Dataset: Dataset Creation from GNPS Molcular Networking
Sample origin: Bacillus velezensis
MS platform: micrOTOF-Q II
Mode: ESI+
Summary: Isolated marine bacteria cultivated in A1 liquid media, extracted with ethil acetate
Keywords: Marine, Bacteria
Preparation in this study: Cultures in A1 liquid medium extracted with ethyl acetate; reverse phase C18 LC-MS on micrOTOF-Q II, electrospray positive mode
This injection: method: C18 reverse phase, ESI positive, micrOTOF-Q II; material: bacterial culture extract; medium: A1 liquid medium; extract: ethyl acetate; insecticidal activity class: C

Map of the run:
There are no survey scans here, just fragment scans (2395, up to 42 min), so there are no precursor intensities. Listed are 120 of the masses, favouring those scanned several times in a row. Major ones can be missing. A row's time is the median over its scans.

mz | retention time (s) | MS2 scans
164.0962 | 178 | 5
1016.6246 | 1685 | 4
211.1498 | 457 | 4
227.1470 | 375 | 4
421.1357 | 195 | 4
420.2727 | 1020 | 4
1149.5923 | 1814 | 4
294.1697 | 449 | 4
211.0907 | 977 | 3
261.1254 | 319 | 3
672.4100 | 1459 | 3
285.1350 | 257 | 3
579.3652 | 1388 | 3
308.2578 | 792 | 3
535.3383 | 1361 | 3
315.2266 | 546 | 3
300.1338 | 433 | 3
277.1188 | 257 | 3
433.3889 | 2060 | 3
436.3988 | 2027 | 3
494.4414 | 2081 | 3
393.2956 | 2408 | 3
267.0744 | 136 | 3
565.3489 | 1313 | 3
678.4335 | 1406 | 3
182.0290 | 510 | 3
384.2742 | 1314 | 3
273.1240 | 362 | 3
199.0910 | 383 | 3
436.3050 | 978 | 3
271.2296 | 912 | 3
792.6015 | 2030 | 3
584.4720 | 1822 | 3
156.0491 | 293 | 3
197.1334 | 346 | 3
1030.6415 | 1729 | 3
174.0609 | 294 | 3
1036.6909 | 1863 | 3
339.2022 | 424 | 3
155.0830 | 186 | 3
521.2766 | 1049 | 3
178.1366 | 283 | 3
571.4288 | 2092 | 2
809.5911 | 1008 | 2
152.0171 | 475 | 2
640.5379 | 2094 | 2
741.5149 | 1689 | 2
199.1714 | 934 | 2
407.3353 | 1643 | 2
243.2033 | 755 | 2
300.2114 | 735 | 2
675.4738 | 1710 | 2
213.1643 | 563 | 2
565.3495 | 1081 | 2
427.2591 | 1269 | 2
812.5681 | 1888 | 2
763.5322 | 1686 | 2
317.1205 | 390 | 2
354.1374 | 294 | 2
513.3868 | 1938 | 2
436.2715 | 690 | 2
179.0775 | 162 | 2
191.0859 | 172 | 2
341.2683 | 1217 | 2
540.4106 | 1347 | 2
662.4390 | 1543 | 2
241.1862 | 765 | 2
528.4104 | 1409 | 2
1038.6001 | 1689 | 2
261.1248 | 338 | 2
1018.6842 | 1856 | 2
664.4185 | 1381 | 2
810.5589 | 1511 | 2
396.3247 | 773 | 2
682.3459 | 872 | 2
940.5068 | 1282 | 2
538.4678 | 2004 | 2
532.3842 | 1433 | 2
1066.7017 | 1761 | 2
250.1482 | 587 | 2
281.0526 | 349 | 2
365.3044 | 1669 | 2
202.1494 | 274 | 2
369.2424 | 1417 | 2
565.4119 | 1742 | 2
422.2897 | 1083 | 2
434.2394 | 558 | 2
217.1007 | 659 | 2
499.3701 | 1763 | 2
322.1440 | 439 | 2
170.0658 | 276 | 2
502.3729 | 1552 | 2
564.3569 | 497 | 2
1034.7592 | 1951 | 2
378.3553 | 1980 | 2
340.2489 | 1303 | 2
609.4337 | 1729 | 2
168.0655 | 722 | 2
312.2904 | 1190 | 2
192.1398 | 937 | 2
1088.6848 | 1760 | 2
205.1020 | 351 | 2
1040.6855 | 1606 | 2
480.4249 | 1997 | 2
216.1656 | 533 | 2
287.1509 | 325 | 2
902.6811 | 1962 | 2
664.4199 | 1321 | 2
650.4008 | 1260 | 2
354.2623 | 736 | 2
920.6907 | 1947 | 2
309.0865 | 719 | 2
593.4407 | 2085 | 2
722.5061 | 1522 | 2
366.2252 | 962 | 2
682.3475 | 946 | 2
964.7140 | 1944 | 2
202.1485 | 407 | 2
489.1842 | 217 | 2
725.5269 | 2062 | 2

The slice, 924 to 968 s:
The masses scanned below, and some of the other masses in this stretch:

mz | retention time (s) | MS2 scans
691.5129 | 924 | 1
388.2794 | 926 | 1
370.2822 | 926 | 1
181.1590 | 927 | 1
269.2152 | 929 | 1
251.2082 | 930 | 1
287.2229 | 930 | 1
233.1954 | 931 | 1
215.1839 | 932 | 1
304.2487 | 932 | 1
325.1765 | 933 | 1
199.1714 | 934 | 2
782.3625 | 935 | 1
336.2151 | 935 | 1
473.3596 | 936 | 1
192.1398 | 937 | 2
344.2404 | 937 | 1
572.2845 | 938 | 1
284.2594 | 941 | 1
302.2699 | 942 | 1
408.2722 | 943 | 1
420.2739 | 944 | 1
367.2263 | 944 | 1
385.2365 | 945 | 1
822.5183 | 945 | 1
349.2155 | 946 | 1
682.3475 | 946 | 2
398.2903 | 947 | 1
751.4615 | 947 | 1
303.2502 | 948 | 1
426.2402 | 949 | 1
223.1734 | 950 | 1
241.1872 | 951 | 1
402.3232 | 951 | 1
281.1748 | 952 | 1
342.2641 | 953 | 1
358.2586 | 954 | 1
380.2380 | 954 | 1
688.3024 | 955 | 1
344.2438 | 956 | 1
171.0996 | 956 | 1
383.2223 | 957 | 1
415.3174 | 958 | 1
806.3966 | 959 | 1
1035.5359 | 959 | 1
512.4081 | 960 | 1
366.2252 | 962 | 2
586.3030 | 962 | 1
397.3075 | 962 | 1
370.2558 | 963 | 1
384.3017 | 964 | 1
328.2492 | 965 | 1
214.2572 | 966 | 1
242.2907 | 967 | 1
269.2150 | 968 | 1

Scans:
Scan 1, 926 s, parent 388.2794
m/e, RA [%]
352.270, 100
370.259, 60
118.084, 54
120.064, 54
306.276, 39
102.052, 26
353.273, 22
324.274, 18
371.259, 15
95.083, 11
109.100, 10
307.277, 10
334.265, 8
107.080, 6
Low-mass fragments fit 120.064 C4H10NO3+, 118.084 C5H12NO2+. No formula scored well. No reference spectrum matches.

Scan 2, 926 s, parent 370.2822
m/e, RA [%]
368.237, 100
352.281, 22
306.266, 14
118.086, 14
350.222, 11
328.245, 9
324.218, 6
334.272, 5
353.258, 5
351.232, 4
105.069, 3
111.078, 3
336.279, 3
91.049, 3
Precursor loses CH2O2 + H2O to 306.266. Low-mass fragments fit 118.086 C5H12NO2+. No formula scored well. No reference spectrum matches.

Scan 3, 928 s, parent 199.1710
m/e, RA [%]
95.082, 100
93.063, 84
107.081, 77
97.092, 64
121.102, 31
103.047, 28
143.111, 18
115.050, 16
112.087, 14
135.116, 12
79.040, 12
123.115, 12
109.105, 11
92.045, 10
No formula scored well. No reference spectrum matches.

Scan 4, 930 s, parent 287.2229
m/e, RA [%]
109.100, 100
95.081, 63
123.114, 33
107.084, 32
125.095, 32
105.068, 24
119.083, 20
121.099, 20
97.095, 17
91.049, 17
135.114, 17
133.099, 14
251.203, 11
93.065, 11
C16H31O4+; most likely C16H30O4 as [M+H]+. No structure assigned. Estimated probability 0.72.
Peak formulas, by exact mass:
133.099: C10H13+
125.095: C8H13O+ loss of C8H18O3
119.083: C9H11+
109.100: C8H13+ loss of C8H18O4
107.084: C8H11+
105.068: C8H9+

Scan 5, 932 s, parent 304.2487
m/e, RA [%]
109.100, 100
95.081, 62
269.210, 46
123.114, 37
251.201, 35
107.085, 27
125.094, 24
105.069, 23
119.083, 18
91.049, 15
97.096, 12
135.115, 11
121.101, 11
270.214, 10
Appears at about the same time as scan 4, and the two masses fit one molecule, C16H30O4, as [M+H]+ there and [M+NH4]+ here. So this ion is probably C16H34NO4+.
Peak formulas, by exact mass:
269.210: C16H29O3+ loss of H2O + NH3
251.201: C16H27O2+ loss of 2 H2O + NH3
135.115: C10H15+
125.094: C8H13O+
121.101: C9H13+
109.100: C8H13+
107.085: C8H11+
105.069: C8H9+

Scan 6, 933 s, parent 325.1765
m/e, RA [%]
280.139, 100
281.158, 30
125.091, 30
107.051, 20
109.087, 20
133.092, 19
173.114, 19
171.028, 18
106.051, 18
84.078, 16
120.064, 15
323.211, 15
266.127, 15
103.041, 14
Comes out with scan 4, and together they fit one molecule, C16H30O4, as [M+H]+ there and [M+K]+ here. So this ion is probably C16H30KO4+.

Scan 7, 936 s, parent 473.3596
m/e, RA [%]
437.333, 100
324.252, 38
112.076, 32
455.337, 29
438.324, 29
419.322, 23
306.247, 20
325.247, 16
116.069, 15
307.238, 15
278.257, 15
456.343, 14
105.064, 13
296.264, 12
Precursor loses H2O + NH3 to 438.324, 2 H2O to 437.333, 3 H2O to 419.322. Low-mass fragments fit 116.069 C5H10NO2+. Candidate ion formulas, none certain: C25H49N2O6+ 0.12. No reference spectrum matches.

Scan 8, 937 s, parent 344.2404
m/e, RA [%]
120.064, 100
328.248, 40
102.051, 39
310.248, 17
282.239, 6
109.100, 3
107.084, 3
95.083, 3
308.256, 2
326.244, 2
C18H34NO5+; most likely C18H33NO5 as [M+H]+. No structure assigned. Estimated probability 0.74. Class: Carboxylic acids and derivatives.
Peak formulas, by exact mass:
282.239: C17H32NO2+ loss of CH2O3
120.064: C4H10NO3+

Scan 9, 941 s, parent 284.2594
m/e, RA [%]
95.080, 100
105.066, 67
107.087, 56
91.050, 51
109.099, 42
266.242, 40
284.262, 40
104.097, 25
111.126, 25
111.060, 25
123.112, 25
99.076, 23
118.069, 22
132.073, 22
Best ion formula, uncertain: C17H34NO2+. Much of the strong signal is not assigned to this ion.

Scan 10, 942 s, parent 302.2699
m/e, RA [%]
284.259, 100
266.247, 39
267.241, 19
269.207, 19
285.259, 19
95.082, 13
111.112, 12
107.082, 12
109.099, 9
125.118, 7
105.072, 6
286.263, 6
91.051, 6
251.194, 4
C17H36NO3+; most likely C17H35NO3 as [M+H]+. No structure assigned. Estimated probability 0.81.
Peak formulas, by exact mass:
284.259: C17H34NO2+ loss of H2O
266.247: C17H32NO+ loss of 2 H2O
109.099: C8H13+

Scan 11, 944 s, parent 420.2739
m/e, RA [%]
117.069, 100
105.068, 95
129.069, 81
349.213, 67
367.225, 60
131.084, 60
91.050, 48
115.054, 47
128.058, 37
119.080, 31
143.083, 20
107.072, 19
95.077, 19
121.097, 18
C24H38NO5+; most likely C24H34O5 as [M+NH4]+. No structure assigned. Estimated probability 0.95.
Peak formulas, by exact mass:
367.225: C24H31O3+ loss of 2 H2O + NH3
349.213: C24H29O2+
143.083: C11H11+
131.084: C10H11+
129.069: C10H9+
117.069: C9H9+
115.054: C9H7+
105.068: C8H9+

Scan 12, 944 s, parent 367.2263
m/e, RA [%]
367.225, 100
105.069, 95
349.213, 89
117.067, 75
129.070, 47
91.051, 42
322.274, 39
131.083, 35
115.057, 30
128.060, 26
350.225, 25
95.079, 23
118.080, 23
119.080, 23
The ion is C24H31O3+.

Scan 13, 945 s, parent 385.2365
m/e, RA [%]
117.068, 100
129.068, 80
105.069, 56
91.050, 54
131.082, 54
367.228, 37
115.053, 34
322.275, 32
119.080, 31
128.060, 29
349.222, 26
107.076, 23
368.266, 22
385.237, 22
The ion is C24H33O4+. Estimated probability 0.97.
Peak formulas, by exact mass:
385.237: precursor
367.228: C24H31O3+ loss of H2O
129.068: C10H9+
117.068: C9H9+
115.053: C9H7+
105.069: C8H9+

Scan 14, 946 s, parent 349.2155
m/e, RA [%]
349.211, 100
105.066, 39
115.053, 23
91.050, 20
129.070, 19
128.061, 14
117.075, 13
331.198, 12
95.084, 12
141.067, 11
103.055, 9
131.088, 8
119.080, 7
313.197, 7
Best ion formula, uncertain: C24H29O2+. May be an in-source fragment.

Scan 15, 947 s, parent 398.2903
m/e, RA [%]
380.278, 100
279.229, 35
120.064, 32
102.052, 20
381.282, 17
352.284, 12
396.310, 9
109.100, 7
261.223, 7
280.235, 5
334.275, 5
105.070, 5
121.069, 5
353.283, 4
C22H40NO5+; most likely C22H39NO5 as [M+H]+. No structure assigned. Estimated probability 0.93.
Peak formulas, by exact mass:
380.278: C22H38NO4+ loss of H2O
352.284: C21H38NO3+ loss of CH2O2
334.275: C21H36NO2+ loss of CH2O2 + H2O
279.229: C18H31O2+ loss of C4H9NO3
261.223: C18H29O+ loss of C4H11NO4
120.064: C4H10NO3+
109.100: C8H13+
105.070: C8H9+

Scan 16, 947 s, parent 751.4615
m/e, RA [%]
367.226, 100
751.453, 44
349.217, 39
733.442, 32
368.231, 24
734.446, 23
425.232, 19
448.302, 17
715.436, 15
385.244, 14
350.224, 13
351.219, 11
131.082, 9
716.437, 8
Precursor loses H2O to 733.442, 2 H2O to 715.436. No formula scored well. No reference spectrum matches.

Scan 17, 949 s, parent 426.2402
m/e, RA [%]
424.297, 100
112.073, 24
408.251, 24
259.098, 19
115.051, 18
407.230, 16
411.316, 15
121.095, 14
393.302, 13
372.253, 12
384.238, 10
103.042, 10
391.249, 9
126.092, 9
Low-mass fragments fit 126.092 C7H12NO+, 121.095 C4H13N2O2+. No formula scored well. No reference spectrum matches.

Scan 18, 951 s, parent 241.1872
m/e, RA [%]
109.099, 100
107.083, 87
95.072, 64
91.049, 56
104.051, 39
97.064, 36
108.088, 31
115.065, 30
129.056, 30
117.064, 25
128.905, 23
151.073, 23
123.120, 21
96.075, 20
Low-mass fragments fit 117.064 C4H9N2O2+. No formula scored well. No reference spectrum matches.

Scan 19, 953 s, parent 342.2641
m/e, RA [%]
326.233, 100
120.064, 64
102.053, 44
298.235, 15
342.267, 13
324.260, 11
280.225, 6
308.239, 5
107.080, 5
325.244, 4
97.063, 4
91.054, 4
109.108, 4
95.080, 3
Best ion formula, uncertain: C19H36NO4+. Estimated probability 0.60. Class: Carboxylic acids and derivatives.
Peak formulas, by exact mass:
326.233: C18H32NO4+ loss of CH4
298.235: C17H32NO3+ loss of C2H4O
280.225: C17H30NO2+ loss of C2H6O2
120.064: C4H10NO3+
102.053: C4H8NO2+
97.063: C6H9O+

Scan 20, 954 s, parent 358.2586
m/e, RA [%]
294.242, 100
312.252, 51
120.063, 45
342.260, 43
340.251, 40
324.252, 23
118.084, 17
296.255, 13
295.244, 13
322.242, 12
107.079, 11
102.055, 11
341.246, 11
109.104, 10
Best ion formula, uncertain: C19H36NO5+. Estimated probability 0.87.
Peak formulas, by exact mass:
340.251: C19H34NO4+ loss of H2O
312.252: C18H34NO3+ loss of CH2O2
296.255: C18H34NO2+ loss of CH2O3
294.242: C18H32NO2+ loss of CH2O2 + H2O
118.084: C5H12NO2+
102.055: C4H8NO2+

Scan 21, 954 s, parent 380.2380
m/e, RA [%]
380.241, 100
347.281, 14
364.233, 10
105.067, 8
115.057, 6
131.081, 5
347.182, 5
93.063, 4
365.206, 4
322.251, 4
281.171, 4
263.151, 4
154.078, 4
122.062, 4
Best ion formula, uncertain: C19H35NNaO5+. Another ion of the same compound would help confirm this.

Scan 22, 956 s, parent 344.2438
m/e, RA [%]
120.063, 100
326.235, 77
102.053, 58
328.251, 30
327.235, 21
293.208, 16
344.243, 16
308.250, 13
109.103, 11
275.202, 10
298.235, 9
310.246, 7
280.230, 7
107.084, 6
C18H34NO5+; most likely C18H33NO5 as [M+H]+. No structure assigned. Estimated probability 0.90.
Peak formulas, by exact mass:
344.243: precursor
298.235: C17H32NO3+ loss of CH2O2
120.063: C4H10NO3+
107.084: C8H11+
102.053: C4H8NO2+

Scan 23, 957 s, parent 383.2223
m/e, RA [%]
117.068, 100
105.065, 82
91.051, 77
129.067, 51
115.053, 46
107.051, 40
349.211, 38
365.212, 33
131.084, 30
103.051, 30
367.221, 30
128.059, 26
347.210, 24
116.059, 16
C24H31O4+; most likely C24H30O4 as [M+H]+. No structure assigned. Much of the strong signal is not assigned to this ion.

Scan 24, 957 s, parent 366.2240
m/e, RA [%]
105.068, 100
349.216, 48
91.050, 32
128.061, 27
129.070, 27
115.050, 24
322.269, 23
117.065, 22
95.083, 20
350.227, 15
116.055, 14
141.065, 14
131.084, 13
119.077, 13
C18H33NNaO5+; most likely C18H33NO5 as [M+Na]+. No structure assigned. Another ion of the same compound would help confirm this. Estimated probability 0.82.
Peak formulas, by exact mass:
129.070: C10H9+

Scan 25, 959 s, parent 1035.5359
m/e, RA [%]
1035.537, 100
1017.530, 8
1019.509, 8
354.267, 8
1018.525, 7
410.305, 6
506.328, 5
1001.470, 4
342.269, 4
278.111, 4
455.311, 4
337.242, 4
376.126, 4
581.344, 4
[M+H]+ of C47H74N10O16; a weak lead is Bacillomycin LC2, CC(C)CCCCCCCCCC1CC(O)=NC(CC(N)=O)C(O)=NC(Cc2ccc(O)cc2)C(O)=NC(CC(N)=O)C(O)=NC(CO)C(O)=NC(CCC(=O)O)C(O)=NC(CO)C(O)=NC(C(C)O)C(O)=N1 or something close to it. Estimated probability 0.61.
Structure candidates for C47H74N10O16 [M+H]+, most likely first:
Bacillomycin LC2, CC(C)CCCCCCCCCC1CC(O)=NC(CC(N)=O)C(O)=NC(Cc2ccc(O)cc2)C(O)=NC(CC(N)=O)C(O)=NC(CO)C(O)=NC(CCC(=O)O)C(O)=NC(CO)C(O)=NC(C(C)O)C(O)=N1 (43%)
Bacillomycin Lc 1, CCC(C)CCCCCCCCC1CC(=O)NC(CC(N)=O)C(=O)NC(Cc2ccc(O)cc2)C(=O)NC(CC(N)=O)C(=O)NC(CO)C(=O)NC(CCC(=O)O)C(=O)NC(CO)C(=O)NC(C(C)O)C(=O)N1 (5%)
Bacillopeptin B1, CCCCCCCCCCCCC1CC(=O)NC(CC(N)=O)C(=O)NC(Cc2ccc(O)cc2)C(=O)NC(CC(N)=O)C(=O)NC(CO)C(=O)NC(CCC(=O)O)C(=O)NC(CO)C(=O)NC(C(C)O)C(=O)N1 (3%)
none of these (49%)
Peak formulas, by exact mass:
1035.537: precursor
1019.509: C46H71N10O16+ loss of CH4
1017.530: C47H73N10O15+ loss of H2O
342.269: C14H32N9O+

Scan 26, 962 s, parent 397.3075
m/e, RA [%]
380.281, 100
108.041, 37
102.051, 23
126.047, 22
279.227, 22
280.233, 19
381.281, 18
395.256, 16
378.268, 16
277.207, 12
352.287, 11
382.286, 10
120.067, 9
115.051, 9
Precursor loses NH3 to 380.281, CH3NO to 352.287. Candidate ion formulas, none certain: C22H41N2O4+ 0.74. Under C22H41N2O4+: peaks explained: 380.281 C22H38NO4+, 352.287 C21H38NO3+, 115.051 C4H7N2O2+. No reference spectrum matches.

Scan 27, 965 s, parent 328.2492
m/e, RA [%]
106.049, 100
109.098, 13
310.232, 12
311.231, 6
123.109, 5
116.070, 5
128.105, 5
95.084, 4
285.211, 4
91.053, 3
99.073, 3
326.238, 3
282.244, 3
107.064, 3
C18H34NO4+; most likely C18H33NO4 as [M+H]+. No structure assigned. Estimated probability 0.98. Class: Carboxylic acids and derivatives.
Peak formulas, by exact mass:
128.105: C7H14NO+
116.070: C5H10NO2+
106.049: C3H8NO3+
95.084: C7H11+

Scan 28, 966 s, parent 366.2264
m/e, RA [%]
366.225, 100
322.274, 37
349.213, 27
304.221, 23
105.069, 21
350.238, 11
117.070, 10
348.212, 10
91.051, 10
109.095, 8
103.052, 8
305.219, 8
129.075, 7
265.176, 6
Precursor loses H2O to 348.212. No formula scored well. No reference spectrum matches.

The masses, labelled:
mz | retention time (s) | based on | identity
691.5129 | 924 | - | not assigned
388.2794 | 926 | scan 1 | not assigned
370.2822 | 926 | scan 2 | not assigned
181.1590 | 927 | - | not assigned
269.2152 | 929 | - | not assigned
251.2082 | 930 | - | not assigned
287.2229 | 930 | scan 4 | probably C16H30O4 [M+H]+
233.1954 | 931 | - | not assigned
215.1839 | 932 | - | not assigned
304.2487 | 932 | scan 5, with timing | probably [M+NH4]+ of the molecule that gives 287.2229 (C16H30O4)
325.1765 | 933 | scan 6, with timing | probably [M+K]+ of the molecule that gives 287.2229 (C16H30O4)
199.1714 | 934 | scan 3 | not assigned
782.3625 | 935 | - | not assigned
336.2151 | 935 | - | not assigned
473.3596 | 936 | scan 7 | not assigned
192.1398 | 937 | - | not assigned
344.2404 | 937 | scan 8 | probably C18H33NO5 [M+H]+
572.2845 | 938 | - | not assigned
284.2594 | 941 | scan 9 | tentatively C17H34NO2+ (the spectrum may be mixed)
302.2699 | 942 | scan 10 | probably C17H35NO3 [M+H]+
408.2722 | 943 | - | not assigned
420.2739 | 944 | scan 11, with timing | probably C24H34O5 [M+NH4]+, though it may just be [M+Na]+ of the molecule that gives 398.2903 (C22H39NO5)
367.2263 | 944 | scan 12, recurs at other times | probably C24H31O3+ (perhaps background, or a peak's tail)
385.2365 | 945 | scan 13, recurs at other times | C24H33O4+ (perhaps background, or a peak's tail)
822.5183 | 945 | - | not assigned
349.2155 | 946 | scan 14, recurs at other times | tentatively C24H29O2+ (perhaps background, or a peak's tail)
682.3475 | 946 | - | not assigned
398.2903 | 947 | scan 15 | probably C22H39NO5 [M+H]+
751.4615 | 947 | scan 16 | not assigned
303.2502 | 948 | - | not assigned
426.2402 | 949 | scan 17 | not assigned
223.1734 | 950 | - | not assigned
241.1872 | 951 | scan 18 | not assigned
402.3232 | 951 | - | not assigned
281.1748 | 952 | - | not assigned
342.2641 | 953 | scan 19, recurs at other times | tentatively C19H36NO4+ (perhaps background, or a peak's tail)
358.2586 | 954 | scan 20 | tentatively C19H36NO5+
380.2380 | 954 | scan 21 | tentatively C19H35NNaO5+
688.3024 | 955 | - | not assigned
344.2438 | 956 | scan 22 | probably C18H33NO5 [M+H]+
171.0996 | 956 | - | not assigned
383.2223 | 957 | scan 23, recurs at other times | probably C24H30O4 [M+H]+ (the spectrum may be mixed) (perhaps background, or a peak's tail)
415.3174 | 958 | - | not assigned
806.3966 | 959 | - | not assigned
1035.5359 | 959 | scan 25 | tentatively Bacillomycin LC2 or an isomer, C47H74N10O16 [M+H]+
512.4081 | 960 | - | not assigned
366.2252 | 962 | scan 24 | probably C18H33NO5 [M+Na]+
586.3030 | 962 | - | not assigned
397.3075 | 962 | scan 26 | not assigned
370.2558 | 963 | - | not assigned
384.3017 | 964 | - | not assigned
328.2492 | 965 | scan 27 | probably C18H33NO4 [M+H]+
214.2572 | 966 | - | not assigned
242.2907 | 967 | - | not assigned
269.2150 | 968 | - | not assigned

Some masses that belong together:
- At 930 s, 3 masses probably come from one molecule, C16H30O4: 287.2229 [M+H]+, 304.2487 [M+NH4]+ and 325.1765 [M+K]+.